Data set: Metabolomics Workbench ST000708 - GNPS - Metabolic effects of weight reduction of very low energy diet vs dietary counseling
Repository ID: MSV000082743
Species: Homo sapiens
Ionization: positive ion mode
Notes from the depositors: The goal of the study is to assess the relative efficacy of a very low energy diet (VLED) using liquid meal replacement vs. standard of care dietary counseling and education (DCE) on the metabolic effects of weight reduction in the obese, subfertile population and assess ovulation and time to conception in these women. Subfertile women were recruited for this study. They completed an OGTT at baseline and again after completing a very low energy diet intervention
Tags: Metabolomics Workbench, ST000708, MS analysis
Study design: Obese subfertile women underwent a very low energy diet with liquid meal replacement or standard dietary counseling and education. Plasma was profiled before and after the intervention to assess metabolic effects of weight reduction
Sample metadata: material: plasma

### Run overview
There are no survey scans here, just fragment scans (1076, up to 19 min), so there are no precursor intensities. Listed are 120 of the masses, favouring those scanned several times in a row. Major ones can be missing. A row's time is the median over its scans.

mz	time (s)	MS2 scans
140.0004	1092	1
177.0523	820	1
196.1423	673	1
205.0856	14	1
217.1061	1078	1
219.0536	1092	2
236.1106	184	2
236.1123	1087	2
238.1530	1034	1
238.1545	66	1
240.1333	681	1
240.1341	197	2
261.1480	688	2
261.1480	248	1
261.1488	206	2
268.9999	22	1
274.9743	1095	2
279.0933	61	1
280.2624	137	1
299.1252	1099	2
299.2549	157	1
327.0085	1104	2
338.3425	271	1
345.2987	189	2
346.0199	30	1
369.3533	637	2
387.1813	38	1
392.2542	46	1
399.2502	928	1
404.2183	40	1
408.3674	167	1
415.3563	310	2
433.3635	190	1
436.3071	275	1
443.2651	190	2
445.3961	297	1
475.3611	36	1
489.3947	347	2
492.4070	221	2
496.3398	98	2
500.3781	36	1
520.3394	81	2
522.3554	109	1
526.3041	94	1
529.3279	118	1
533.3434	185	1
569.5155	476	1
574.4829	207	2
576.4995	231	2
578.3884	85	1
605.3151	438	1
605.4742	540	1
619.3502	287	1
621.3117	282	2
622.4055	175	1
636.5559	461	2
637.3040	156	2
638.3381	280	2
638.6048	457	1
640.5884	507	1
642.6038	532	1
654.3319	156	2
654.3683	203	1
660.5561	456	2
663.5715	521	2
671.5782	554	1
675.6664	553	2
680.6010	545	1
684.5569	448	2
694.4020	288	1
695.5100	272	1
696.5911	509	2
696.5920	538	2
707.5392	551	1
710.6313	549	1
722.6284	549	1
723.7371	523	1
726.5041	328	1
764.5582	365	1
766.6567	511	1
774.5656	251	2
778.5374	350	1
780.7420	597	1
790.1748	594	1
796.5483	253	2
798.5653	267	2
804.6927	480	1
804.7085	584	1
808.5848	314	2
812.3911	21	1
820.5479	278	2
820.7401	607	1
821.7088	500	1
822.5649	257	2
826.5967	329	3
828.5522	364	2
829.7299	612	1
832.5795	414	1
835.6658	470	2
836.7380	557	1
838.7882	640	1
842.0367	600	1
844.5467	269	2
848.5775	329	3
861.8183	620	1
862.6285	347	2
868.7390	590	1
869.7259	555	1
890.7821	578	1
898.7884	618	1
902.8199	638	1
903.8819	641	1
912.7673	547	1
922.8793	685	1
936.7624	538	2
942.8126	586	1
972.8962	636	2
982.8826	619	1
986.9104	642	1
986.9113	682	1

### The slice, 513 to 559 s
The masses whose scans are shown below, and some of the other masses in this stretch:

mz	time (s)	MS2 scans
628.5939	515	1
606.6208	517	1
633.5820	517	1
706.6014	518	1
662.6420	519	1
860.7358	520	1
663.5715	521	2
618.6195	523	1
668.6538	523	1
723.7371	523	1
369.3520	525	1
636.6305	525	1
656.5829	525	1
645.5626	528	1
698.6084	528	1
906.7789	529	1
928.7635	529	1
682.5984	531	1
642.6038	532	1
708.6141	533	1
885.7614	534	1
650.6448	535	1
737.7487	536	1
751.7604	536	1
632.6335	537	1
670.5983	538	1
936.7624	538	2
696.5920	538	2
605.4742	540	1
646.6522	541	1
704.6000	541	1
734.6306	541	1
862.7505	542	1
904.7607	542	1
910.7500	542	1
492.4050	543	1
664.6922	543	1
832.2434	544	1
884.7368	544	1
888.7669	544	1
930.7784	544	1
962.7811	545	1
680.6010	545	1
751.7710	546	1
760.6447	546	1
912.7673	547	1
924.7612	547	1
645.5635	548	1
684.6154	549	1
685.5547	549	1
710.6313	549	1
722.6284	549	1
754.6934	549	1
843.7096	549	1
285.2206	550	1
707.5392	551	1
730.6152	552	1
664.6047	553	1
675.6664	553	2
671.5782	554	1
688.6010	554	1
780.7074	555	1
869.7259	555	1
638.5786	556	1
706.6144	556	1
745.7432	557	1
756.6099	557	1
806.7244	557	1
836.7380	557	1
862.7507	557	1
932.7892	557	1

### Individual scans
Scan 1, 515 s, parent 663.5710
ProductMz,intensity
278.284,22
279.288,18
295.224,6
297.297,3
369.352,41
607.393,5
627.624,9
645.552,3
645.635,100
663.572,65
The ion is C45H75O3+. A better scan would help confirm this.

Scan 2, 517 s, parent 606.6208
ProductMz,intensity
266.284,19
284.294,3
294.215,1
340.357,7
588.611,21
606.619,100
The ion is C40H80NO2+. Estimated probability 1.00. Class: Sphingolipids.
Candidates for C40H79NO2 [M+H]+, with the chance of each: N-[(E,2S,3R)-3-hydroxyoctadec-4-en-2-yl]docosanamide, CCCCCCCCCCCCCC=CC(O)C(C)NC(=O)CCCCCCCCCCCCCCCCCCCCC: 0.43; CCCCCCCCCCCCCC=CC(O)CCNC(=O)CCCCCCCCCCCCCCCCCCCCC (in silico): 0.03; CCCCCCCCCCCCCC=CCC(CO)NC(=O)CCCCCCCCCCCCCCCCCCCCC (in silico): 0.03; other: 0.51
Peak formulas, by exact mass: 606.619: precursor; 340.357: C22H46NO+; 284.294: C18H38NO+; 266.284: C18H36N+

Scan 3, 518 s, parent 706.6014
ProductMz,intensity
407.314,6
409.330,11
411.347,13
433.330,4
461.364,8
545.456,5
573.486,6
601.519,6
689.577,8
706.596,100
Level 3: TG 40:3 | C43H76O6 | [M+NH4]+.
Peak formulas, by exact mass: 706.596: precursor; 601.519: C39H69O4+; 573.486: C37H65O4+; 545.456: C35H61O4+; 461.364: C29H49O4+; 433.330: C27H45O4+; 411.347: C25H47O4+; 409.330: C25H45O4+; 407.314: C25H43O4+

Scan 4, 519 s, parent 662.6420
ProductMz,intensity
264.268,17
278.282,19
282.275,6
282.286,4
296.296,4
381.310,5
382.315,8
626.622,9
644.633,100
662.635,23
Tentatively the lipid Cer 43:2;O2 (C43H83NO3, [M+H]+). Estimated probability 0.58.
Peak formulas, by exact mass: 662.635: precursor; 644.633: C43H82NO2+; 626.622: C43H80NO+; 296.296: C19H38NO+; 278.282: C19H36N+; 264.268: C18H34N+

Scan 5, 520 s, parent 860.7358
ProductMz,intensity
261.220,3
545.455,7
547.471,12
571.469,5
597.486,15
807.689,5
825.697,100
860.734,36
C53H98NO7+; most likely C53H94O7 as [M+NH4]+. No structure assigned. Estimated probability 0.95. Class: Glycerolipids.
Peak formulas, by exact mass: 860.734: precursor; 825.697: C53H93O6+; 807.689: C53H91O5+; 571.469: C37H63O4+; 547.471: C35H63O4+; 545.455: C35H61O4+

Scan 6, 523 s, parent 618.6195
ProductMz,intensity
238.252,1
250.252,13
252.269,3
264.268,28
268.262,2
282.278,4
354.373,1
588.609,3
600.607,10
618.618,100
The ion is C41H80NO2+. Estimated probability 1.00. Class: Sphingolipids.
Peak formulas, by exact mass: 618.618: precursor; 600.607: C41H78NO+; 588.609: C40H78NO+; 282.278: C18H36NO+; 268.262: C17H34NO+; 264.268: C18H34N+; 252.269: C17H34N+; 250.252: C17H32N+

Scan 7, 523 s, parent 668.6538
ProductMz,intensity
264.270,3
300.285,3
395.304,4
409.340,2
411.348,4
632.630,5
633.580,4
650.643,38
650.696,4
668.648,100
Losses from the precursor: H2O to 650.643, 2 H2O to 632.630. Formula candidates: C42H86NO4+ 0.91. The first would be C42H85NO4 as [M+H]+. If C42H86NO4+: fragment formulas: 650.643 C42H84NO3+, 632.630 C42H82NO2+, 264.270 C18H34N+. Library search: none.

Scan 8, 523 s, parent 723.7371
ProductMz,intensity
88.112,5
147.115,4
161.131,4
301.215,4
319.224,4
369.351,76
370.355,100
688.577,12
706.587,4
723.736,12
Formula candidates: C46H95N2O3+ 0.33. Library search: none.

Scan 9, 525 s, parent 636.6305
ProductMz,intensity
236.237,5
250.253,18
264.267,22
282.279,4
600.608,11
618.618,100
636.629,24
Tentatively the lipid Cer 41:1;O2 (C41H81NO3, [M+H]+). Estimated probability 0.55.
Peak formulas, by exact mass: 636.629: precursor; 618.618: C41H80NO2+; 600.608: C41H78NO+; 282.279: C18H36NO+; 264.267: C18H34N+; 250.253: C17H32N+; 236.237: C16H30N+

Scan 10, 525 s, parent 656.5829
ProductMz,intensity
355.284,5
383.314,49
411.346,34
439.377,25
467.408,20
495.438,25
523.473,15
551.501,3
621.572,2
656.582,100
The ion is C39H78NO6+. Estimated probability 1.00. Class: Glycerolipids.
Peak formulas, by exact mass: 656.582: precursor; 551.501: C35H67O4+; 495.438: C31H59O4+; 467.408: C29H55O4+; 439.377: C27H51O4+; 411.346: C25H47O4+; 383.314: C23H43O4+; 355.284: C21H39O4+

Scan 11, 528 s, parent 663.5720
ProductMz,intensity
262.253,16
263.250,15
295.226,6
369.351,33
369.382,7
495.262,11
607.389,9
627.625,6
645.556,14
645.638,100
The ion is C45H75O3+. A better scan would help confirm this.

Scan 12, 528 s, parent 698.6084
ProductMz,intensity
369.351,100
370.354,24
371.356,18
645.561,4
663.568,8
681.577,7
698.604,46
C45H80NO4+; most likely C45H76O4 as [M+NH4]+. No structure assigned. Estimated probability 0.93. Class: Steroids and steroid derivatives.
Peak formulas, by exact mass: 698.604: precursor; 681.577: C45H77O4+; 663.568: C45H75O3+; 369.351: C27H45+

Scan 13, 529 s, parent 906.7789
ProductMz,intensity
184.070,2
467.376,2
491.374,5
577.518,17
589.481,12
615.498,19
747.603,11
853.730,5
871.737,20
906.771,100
The ion is C55H104NO8+. Estimated probability 0.99. Class: Glycerolipids.
Peak formulas, by exact mass: 906.771: precursor; 871.737: C55H99O7+; 853.730: C55H97O6+; 747.603: C45H81NO7+•; 589.481: C37H65O5+; 577.518: C37H69O4+; 491.374: C30H51O5+

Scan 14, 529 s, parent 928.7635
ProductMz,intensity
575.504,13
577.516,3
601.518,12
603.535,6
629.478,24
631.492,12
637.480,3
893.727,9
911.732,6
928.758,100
The ion is C55H103NNaO8+. This ion alone may not settle the call. Estimated probability 0.96.
Peak formulas, by exact mass: 928.758: precursor; 911.732: C55H100NaO8+; 629.478: C37H66NaO6+; 575.504: C37H67O4+

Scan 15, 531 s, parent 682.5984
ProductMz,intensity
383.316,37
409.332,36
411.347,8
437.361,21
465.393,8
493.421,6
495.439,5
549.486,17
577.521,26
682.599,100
The ion is C41H80NO6+. Estimated probability 0.99. Class: Glycerolipids.
Peak formulas, by exact mass: 682.599: precursor; 549.486: C35H65O4+; 495.439: C31H59O4+; 493.421: C31H57O4+; 465.393: C29H53O4+; 437.361: C27H49O4+; 411.347: C25H47O4+; 409.332: C25H45O4+; 383.316: C23H43O4+

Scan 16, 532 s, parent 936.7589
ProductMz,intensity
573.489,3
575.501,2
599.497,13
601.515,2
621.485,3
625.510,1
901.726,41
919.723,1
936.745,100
Ion formula probably C59H102NO7+.
Peak formulas, by exact mass: 901.726: C59H97O6+; 621.485: C41H65O4+; 601.515: C39H69O4+; 599.497: C39H67O4+; 575.501: C37H67O4+

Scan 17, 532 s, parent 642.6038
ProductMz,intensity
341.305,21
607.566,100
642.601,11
Ion formula probably C39H80NO5+.
Peak formulas, by exact mass: 642.601: precursor; 607.566: C39H75O4+; 341.305: C21H41O3+

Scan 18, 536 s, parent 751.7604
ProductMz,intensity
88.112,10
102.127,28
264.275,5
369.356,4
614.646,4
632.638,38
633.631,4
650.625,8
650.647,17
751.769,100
Low-mass fragments fit 102.127 C6H16N+, 88.112 C5H14N+. No confident formula. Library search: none.

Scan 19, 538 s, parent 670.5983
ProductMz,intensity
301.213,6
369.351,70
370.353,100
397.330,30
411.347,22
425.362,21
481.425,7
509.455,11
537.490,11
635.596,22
triacylglycerol; TG 37:0; C40H76O6; [M+NH4]+.
Peak formulas, by exact mass: 509.455: C32H61O4+; 481.425: C30H57O4+; 425.362: C26H49O4+; 411.347: C25H47O4+; 397.330: C24H45O4+; 301.213: C20H29O2+

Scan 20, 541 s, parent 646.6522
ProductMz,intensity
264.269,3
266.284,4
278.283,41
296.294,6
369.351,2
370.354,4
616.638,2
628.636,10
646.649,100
C43H84NO2+; most likely C43H85NO3 as [M+H-H2O]+. No structure assigned. Estimated probability 0.99. Class: Sphingolipids.
Peak formulas, by exact mass: 646.649: precursor; 628.636: C43H82NO+; 616.638: C42H82NO+; 296.294: C19H38NO+; 278.283: C19H36N+; 266.284: C18H36N+; 264.269: C18H34N+

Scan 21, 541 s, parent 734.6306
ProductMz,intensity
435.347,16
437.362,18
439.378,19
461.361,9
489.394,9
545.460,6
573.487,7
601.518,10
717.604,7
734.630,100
The ion is C45H84NO6+. Estimated probability 1.00. Class: Glycerolipids.
Peak formulas, by exact mass: 734.630: precursor; 717.604: C45H81O6+; 601.518: C39H69O4+; 573.487: C37H65O4+; 489.394: C31H53O4+; 461.361: C29H49O4+; 439.378: C27H51O4+; 437.362: C27H49O4+; 435.347: C27H47O4+

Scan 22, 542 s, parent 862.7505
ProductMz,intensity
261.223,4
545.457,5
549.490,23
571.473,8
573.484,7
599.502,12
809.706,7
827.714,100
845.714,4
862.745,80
C53H100NO7+; most likely C53H96O7 as [M+NH4]+. No structure assigned. Estimated probability 0.92.
Peak formulas, by exact mass: 862.745: precursor; 845.714: C53H97O7+; 827.714: C53H95O6+; 573.484: C37H65O4+; 549.490: C35H65O4+; 545.457: C35H61O4+

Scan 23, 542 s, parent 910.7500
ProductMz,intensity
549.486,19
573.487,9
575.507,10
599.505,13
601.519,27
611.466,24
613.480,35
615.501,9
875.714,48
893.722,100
The ion is C55H101NNaO7+. This ion alone may not settle the call. Estimated probability 0.95.
Peak formulas, by exact mass: 893.722: C55H98NaO7+; 611.466: C37H64NaO5+; 599.505: C39H67O4+

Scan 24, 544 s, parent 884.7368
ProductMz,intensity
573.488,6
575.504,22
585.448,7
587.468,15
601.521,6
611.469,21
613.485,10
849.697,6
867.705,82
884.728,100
The ion is C55H98NO7+. Estimated probability 0.98. Class: Glycerolipids.
Peak formulas, by exact mass: 884.728: precursor; 867.705: C55H95O7+; 849.697: C55H93O6+; 613.485: C39H65O5+; 611.469: C39H63O5+; 601.521: C39H69O4+; 587.468: C37H63O5+; 585.448: C37H61O5+; 573.488: C37H65O4+

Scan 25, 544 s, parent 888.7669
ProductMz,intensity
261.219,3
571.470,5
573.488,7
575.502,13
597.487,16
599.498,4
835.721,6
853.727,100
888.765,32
C55H102NO7+; most likely C55H98O7 as [M+NH4]+. No structure assigned. Estimated probability 0.99. Class: Glycerolipids.
Peak formulas, by exact mass: 888.765: precursor; 853.727: C55H97O6+; 599.498: C39H67O4+; 575.502: C37H67O4+; 573.488: C37H65O4+; 571.470: C37H63O4+

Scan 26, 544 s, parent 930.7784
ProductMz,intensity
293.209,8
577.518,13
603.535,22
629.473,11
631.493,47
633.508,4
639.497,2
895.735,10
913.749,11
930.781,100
[M+NH4]+ of C57H100O8. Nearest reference: TG 54:5;O2; the fit is partial. Only the total of carbons and double bonds is known. Compound class: triacylglycerol.
Peak formulas, by exact mass: 930.781: precursor; 631.493: C39H67O6+; 603.535: C39H71O4+; 293.209: C18H29O3+

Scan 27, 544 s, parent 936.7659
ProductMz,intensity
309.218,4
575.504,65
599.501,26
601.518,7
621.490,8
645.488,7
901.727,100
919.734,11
Ion formula probably C59H102NO7+.
Peak formulas, by exact mass: 919.734: C59H99O7+; 901.727: C59H97O6+; 621.490: C41H65O4+; 601.518: C39H69O4+; 599.501: C39H67O4+; 575.504: C37H67O4+

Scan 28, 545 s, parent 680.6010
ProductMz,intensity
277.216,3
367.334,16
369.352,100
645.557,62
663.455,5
C45H78NO3+; most likely C45H74O3 as [M+NH4]+. No structure assigned. Estimated probability 0.99. Class: Steroids and steroid derivatives.
Peak formulas, by exact mass: 645.557: C45H73O2+; 369.352: C27H45+; 367.334: C27H43+

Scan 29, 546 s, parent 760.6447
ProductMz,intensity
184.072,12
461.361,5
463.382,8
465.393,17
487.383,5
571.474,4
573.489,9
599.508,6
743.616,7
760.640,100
The ion is best explained as C47H86NO6+.
Peak formulas, by exact mass: 760.640: precursor; 743.616: C47H83O6+; 573.489: C37H65O4+; 571.474: C37H63O4+; 465.393: C29H53O4+; 461.361: C29H49O4+

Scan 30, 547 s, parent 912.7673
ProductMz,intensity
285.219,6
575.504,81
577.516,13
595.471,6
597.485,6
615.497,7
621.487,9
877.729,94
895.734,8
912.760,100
Ion formula probably C57H102NO7+. Estimated probability 0.73.
Peak formulas, by exact mass: 912.760: precursor; 895.734: C57H99O7+; 877.729: C57H97O6+; 615.497: C39H67O5+; 597.485: C39H65O4+; 595.471: C39H63O4+; 577.516: C37H69O4+; 285.219: C20H29O+

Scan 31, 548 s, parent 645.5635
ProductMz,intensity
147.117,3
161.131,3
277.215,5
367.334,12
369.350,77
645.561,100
Comes out with scan 28, and the two masses fit one molecule, C45H74O3, as [M+NH4]+ there and [M+H-H2O]+ here. Without that clue: Tentatively the lipid CE 18:4 (C45H72O2, [M+H]+). Estimated probability 0.60.
Peak formulas, by exact mass: 645.561: precursor; 369.350: C27H45+; 367.334: C27H43+; 277.215: C18H29O2+

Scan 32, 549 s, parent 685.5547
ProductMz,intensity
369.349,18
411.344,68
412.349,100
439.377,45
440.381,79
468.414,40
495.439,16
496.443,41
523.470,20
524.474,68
Comes out with scan 28, and the two masses fit one molecule, C45H74O3, as [M+NH4]+ there and [M+Na]+ here. That would make the ion C45H74NaO3+.

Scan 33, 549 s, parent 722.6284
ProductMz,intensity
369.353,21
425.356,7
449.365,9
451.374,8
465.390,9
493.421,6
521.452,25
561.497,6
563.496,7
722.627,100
Ion formula probably C44H84NO6+. Estimated probability 0.90. Class: Glycerolipids.
Peak formulas, by exact mass: 722.627: precursor; 521.452: C33H61O4+; 493.421: C31H57O4+; 465.390: C29H53O4+; 451.374: C28H51O4+

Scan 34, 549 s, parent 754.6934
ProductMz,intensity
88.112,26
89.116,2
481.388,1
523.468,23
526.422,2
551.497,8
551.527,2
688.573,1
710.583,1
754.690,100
The ion is C46H92NO6+. Estimated probability 0.98. Class: Glycerolipids.
Peak formulas, by exact mass: 754.690: precursor; 523.468: C33H63O4+

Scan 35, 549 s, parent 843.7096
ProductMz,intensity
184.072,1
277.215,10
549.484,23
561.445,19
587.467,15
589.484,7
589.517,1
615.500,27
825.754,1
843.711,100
Ion formula probably C53H95O7+. This ion alone may not settle the call. Estimated probability 0.70.
Peak formulas, by exact mass: 843.711: precursor; 615.500: C39H67O5+; 589.517: C38H69O4+; 589.484: C37H65O5+; 587.467: C37H63O5+; 561.445: C35H61O5+; 549.484: C35H65O4+; 277.215: C18H29O2+

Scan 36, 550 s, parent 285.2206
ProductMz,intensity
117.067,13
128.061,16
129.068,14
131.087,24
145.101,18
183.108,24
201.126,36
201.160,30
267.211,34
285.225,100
Low-mass fragments fit 145.101 C11H13+. No confident formula. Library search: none.

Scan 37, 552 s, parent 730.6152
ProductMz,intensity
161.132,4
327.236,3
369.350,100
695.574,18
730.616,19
Probably CE 22:6;O, C49H76O3, as [M+NH4]+. Estimated probability 0.85.
Peak formulas, by exact mass: 730.616: precursor; 695.574: C49H75O2+; 369.350: C27H45+

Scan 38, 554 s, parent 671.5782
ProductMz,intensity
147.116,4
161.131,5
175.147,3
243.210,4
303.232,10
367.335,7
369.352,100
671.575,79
Probably CE 20:5, C47H74O2, as [M+H]+. Estimated probability 0.75.
Peak formulas, by exact mass: 671.575: precursor; 369.352: C27H45+; 367.335: C27H43+; 303.232: C20H31O2+; 161.131: C12H17+; 147.116: C11H15+

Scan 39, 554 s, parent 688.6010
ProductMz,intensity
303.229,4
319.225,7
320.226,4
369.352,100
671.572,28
Elutes with scan 38, and the two masses fit one molecule, C47H74O2, as [M+H]+ there and [M+NH4]+ here. Lipid: CE 20:5 (C47H74O2, [M+NH4]+).
Peak formulas, by exact mass: 671.572: C47H75O2+; 369.352: C27H45+

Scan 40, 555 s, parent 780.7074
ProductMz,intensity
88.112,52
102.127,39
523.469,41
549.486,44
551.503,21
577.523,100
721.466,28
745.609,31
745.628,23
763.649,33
The ion is C48H94NO6+. Estimated probability 0.94. Class: Glycerolipids.
Peak formulas, by exact mass: 551.503: C35H67O4+; 549.486: C35H65O4+; 523.469: C33H63O4+

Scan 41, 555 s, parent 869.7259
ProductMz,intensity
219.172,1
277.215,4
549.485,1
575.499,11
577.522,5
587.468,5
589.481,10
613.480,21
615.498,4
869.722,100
Ion formula probably C55H97O7+.
Peak formulas, by exact mass: 869.722: precursor; 615.498: C39H67O5+; 613.480: C39H65O5+; 589.481: C37H65O5+; 587.468: C37H63O5+; 575.499: C37H67O4+; 549.485: C35H65O4+; 277.215: C18H29O2+; 219.172: C15H23O+

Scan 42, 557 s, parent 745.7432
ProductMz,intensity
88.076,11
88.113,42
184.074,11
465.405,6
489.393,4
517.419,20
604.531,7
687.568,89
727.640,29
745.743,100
Low-mass fragments fit 88.113 C5H14N+, 88.076 C4H10NO+. No confident formula. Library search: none.

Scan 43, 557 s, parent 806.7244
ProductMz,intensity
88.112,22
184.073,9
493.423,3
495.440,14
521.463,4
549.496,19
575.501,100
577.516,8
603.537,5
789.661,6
The ion is C50H96NO6+. Estimated probability 0.98. Class: Glycerolipids.
Peak formulas, by exact mass: 603.537: C39H71O4+; 577.516: C37H69O4+; 575.501: C37H67O4+; 495.440: C31H59O4+

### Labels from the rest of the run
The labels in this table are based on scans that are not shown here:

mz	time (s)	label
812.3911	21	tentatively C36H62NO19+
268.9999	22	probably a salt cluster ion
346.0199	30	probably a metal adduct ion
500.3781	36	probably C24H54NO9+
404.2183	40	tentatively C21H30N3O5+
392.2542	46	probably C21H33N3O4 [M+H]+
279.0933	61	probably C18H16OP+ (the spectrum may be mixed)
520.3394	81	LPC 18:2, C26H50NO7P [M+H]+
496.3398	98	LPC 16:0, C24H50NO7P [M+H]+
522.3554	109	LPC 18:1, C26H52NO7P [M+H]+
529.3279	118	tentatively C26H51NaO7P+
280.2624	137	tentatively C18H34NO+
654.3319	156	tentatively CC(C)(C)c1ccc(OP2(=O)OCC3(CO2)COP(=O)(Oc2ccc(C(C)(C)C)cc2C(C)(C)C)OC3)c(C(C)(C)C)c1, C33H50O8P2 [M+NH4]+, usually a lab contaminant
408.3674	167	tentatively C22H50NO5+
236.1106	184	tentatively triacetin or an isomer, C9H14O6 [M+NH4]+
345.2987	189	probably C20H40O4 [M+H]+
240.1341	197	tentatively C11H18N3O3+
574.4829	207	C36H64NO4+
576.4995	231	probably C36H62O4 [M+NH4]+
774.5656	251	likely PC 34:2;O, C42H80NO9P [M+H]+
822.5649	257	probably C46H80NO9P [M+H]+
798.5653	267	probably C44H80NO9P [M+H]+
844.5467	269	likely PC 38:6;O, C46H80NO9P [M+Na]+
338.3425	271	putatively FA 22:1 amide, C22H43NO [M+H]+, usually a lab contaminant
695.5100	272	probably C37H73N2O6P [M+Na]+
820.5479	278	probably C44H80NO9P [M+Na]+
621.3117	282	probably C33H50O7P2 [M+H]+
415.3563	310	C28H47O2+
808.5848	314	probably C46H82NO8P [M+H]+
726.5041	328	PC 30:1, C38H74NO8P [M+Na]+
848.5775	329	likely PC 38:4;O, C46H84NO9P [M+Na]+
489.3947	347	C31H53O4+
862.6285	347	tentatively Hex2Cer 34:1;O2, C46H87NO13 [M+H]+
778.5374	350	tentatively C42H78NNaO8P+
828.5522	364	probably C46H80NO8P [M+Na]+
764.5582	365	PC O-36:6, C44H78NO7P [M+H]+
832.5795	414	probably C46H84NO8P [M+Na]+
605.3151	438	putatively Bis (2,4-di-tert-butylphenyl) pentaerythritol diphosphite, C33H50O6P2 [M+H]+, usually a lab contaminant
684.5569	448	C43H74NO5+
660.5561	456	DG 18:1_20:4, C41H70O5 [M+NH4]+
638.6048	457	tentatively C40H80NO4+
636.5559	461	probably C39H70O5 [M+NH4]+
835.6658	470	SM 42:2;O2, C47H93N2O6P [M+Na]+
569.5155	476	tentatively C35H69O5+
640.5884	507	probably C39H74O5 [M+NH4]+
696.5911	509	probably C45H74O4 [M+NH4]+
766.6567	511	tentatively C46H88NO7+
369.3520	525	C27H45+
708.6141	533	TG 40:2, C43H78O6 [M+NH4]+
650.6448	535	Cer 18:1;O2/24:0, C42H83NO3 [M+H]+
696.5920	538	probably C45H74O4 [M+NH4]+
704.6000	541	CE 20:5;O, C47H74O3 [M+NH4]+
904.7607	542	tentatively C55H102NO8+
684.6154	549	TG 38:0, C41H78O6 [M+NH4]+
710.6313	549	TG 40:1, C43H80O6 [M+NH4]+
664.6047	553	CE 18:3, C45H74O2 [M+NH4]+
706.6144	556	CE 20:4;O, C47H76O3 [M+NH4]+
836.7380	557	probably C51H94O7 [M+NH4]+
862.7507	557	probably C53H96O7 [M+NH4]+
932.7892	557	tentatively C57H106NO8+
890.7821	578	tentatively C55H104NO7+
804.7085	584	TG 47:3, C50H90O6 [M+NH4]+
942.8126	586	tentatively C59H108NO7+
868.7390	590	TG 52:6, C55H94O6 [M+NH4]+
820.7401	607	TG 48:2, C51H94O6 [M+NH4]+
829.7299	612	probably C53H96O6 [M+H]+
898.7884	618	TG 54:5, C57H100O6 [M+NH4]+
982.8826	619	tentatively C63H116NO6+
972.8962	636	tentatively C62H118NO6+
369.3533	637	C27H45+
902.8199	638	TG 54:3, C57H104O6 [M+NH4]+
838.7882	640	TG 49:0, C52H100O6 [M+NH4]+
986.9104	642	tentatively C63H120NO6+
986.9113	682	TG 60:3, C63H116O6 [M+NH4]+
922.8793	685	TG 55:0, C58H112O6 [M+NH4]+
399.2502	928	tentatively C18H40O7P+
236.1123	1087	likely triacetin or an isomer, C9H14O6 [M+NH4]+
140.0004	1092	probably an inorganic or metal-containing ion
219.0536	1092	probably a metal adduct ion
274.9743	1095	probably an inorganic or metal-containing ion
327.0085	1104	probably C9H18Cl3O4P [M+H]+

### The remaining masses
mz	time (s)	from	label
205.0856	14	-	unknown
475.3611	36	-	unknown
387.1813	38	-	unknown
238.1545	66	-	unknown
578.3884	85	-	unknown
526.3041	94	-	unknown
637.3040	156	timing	probably [M+H]+ of the molecule that gives 654.3319 (C33H50O8P2), usually a lab contaminant
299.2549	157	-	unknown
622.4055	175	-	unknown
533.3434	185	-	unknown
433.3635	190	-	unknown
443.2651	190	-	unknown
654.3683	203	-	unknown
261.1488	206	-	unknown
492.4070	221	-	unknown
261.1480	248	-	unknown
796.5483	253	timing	probably [M+Na]+ of the molecule that gives 774.5656 (likely PC 34:2;O)
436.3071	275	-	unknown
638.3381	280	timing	probably [M+NH4]+ of the molecule that gives 621.3117 (C33H50O7P2)
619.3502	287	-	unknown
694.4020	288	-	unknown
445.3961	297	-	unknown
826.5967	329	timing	probably [M+H]+ of the molecule that gives 848.5775 (likely PC 38:4;O)
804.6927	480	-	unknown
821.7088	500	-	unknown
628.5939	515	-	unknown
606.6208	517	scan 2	C40H80NO2+
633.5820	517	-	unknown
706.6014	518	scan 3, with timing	TG 40:3, C43H76O6 [M+NH4]+, though it may just be [M+2Na-H]+ of the molecule that gives 662.6420 (tentatively Cer 43:2;O2)
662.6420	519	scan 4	tentatively Cer 43:2;O2, C43H83NO3 [M+H]+
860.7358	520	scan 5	probably C53H94O7 [M+NH4]+
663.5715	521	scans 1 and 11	probably C45H75O3+
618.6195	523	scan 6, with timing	probably [M+H-H2O]+ of the molecule that gives 636.6305 (tentatively Cer 41:1;O2)
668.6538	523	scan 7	unknown
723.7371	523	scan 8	unknown
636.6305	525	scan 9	tentatively Cer 41:1;O2, C41H81NO3 [M+H]+
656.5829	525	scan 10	C39H78NO6+
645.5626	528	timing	probably [M+H-2H2O]+ of the molecule that gives 698.6084 (C45H76O4)
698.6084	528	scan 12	probably C45H76O4 [M+NH4]+
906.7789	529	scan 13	C55H104NO8+
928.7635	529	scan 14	probably C55H103NNaO8+
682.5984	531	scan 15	C41H80NO6+
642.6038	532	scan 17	tentatively C39H80NO5+
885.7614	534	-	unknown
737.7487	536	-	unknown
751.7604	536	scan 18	unknown
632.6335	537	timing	probably [M+H-H2O]+ of the molecule that gives 650.6448 (Cer 18:1;O2/24:0)
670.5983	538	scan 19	TG 37:0, C40H76O6 [M+NH4]+
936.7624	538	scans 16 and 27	tentatively C59H102NO7+
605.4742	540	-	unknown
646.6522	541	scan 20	probably C43H85NO3 [M+H-H2O]+
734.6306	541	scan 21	C45H84NO6+
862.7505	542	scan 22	probably C53H96O7 [M+NH4]+
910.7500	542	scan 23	probably C55H101NNaO7+
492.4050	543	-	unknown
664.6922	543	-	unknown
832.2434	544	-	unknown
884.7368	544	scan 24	C55H98NO7+
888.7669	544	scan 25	probably C55H98O7 [M+NH4]+
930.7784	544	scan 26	tentatively TG 54:5;O2 or an isomer, C57H100O8 [M+NH4]+
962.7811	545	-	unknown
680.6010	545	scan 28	probably C45H74O3 [M+NH4]+
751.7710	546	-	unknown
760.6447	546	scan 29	C47H86NO6+
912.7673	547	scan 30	tentatively C57H102NO7+
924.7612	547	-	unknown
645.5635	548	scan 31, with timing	tentatively CE 18:4, C45H72O2 [M+H]+, though it may just be [M+H-H2O]+ of the molecule that gives 680.6010 (C45H74O3)
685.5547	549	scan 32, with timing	probably [M+Na]+ of the molecule that gives 680.6010 (C45H74O3)
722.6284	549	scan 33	tentatively C44H84NO6+
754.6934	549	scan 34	C46H92NO6+
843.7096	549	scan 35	tentatively C53H95O7+
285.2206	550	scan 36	unknown
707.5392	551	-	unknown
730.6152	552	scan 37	likely CE 22:6;O, C49H76O3 [M+NH4]+
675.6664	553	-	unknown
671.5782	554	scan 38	likely CE 20:5, C47H74O2 [M+H]+
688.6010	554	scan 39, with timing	probably [M+NH4]+ of the molecule that gives 671.5782 (likely CE 20:5)
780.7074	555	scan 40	C48H94NO6+
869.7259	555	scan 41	tentatively C55H97O7+
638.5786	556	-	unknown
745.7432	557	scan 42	unknown
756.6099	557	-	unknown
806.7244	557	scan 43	C50H96NO6+
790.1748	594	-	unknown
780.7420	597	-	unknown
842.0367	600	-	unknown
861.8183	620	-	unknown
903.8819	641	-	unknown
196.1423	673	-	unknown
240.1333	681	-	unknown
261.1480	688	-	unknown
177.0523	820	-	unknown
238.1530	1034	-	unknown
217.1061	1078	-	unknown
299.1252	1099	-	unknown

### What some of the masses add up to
- At 156 s, 2 masses probably come from one molecule, tentatively CC(C)(C)c1ccc(OP2(=O)OCC3(CO2)COP(=O)(Oc2ccc(C(C)(C)C)cc2C(C)(C)C)OC3)c(C(C)(C)C)c1 (C33H50O8P2), usually a lab contaminant: 654.3319 [M+NH4]+ and 637.3040 [M+H]+.
- At 251 s, 2 masses probably come from one molecule, likely PC 34:2;O (C42H80NO9P): 774.5656 [M+H]+ and 796.5483 [M+Na]+.
- At 282 s, 2 masses probably come from one molecule, C33H50O7P2: 621.3117 [M+H]+ and 638.3381 [M+NH4]+.
- At 329 s, 2 masses probably come from one molecule, likely PC 38:4;O (C46H84NO9P): 848.5775 [M+Na]+ and 826.5967 [M+H]+.
- At 525 s, 2 masses probably come from one molecule, tentatively Cer 41:1;O2 (C41H81NO3): 636.6305 [M+H]+ and 618.6195 [M+H-H2O]+.
- At 528 s, 2 masses probably come from one molecule, C45H76O4: 698.6084 [M+NH4]+ and 645.5626 [M+H-2H2O]+.
- At 535 s, 2 masses probably come from one molecule, Cer 18:1;O2/24:0 (C42H83NO3): 650.6448 [M+H]+ and 632.6335 [M+H-H2O]+.
- At 545 s, 2 masses probably come from one molecule, C45H74O3: 680.6010 [M+NH4]+ and 685.5547 [M+Na]+.
- At 554 s, 2 masses probably come from one molecule, likely CE 20:5 (C47H74O2): 671.5782 [M+H]+ and 688.6010 [M+NH4]+.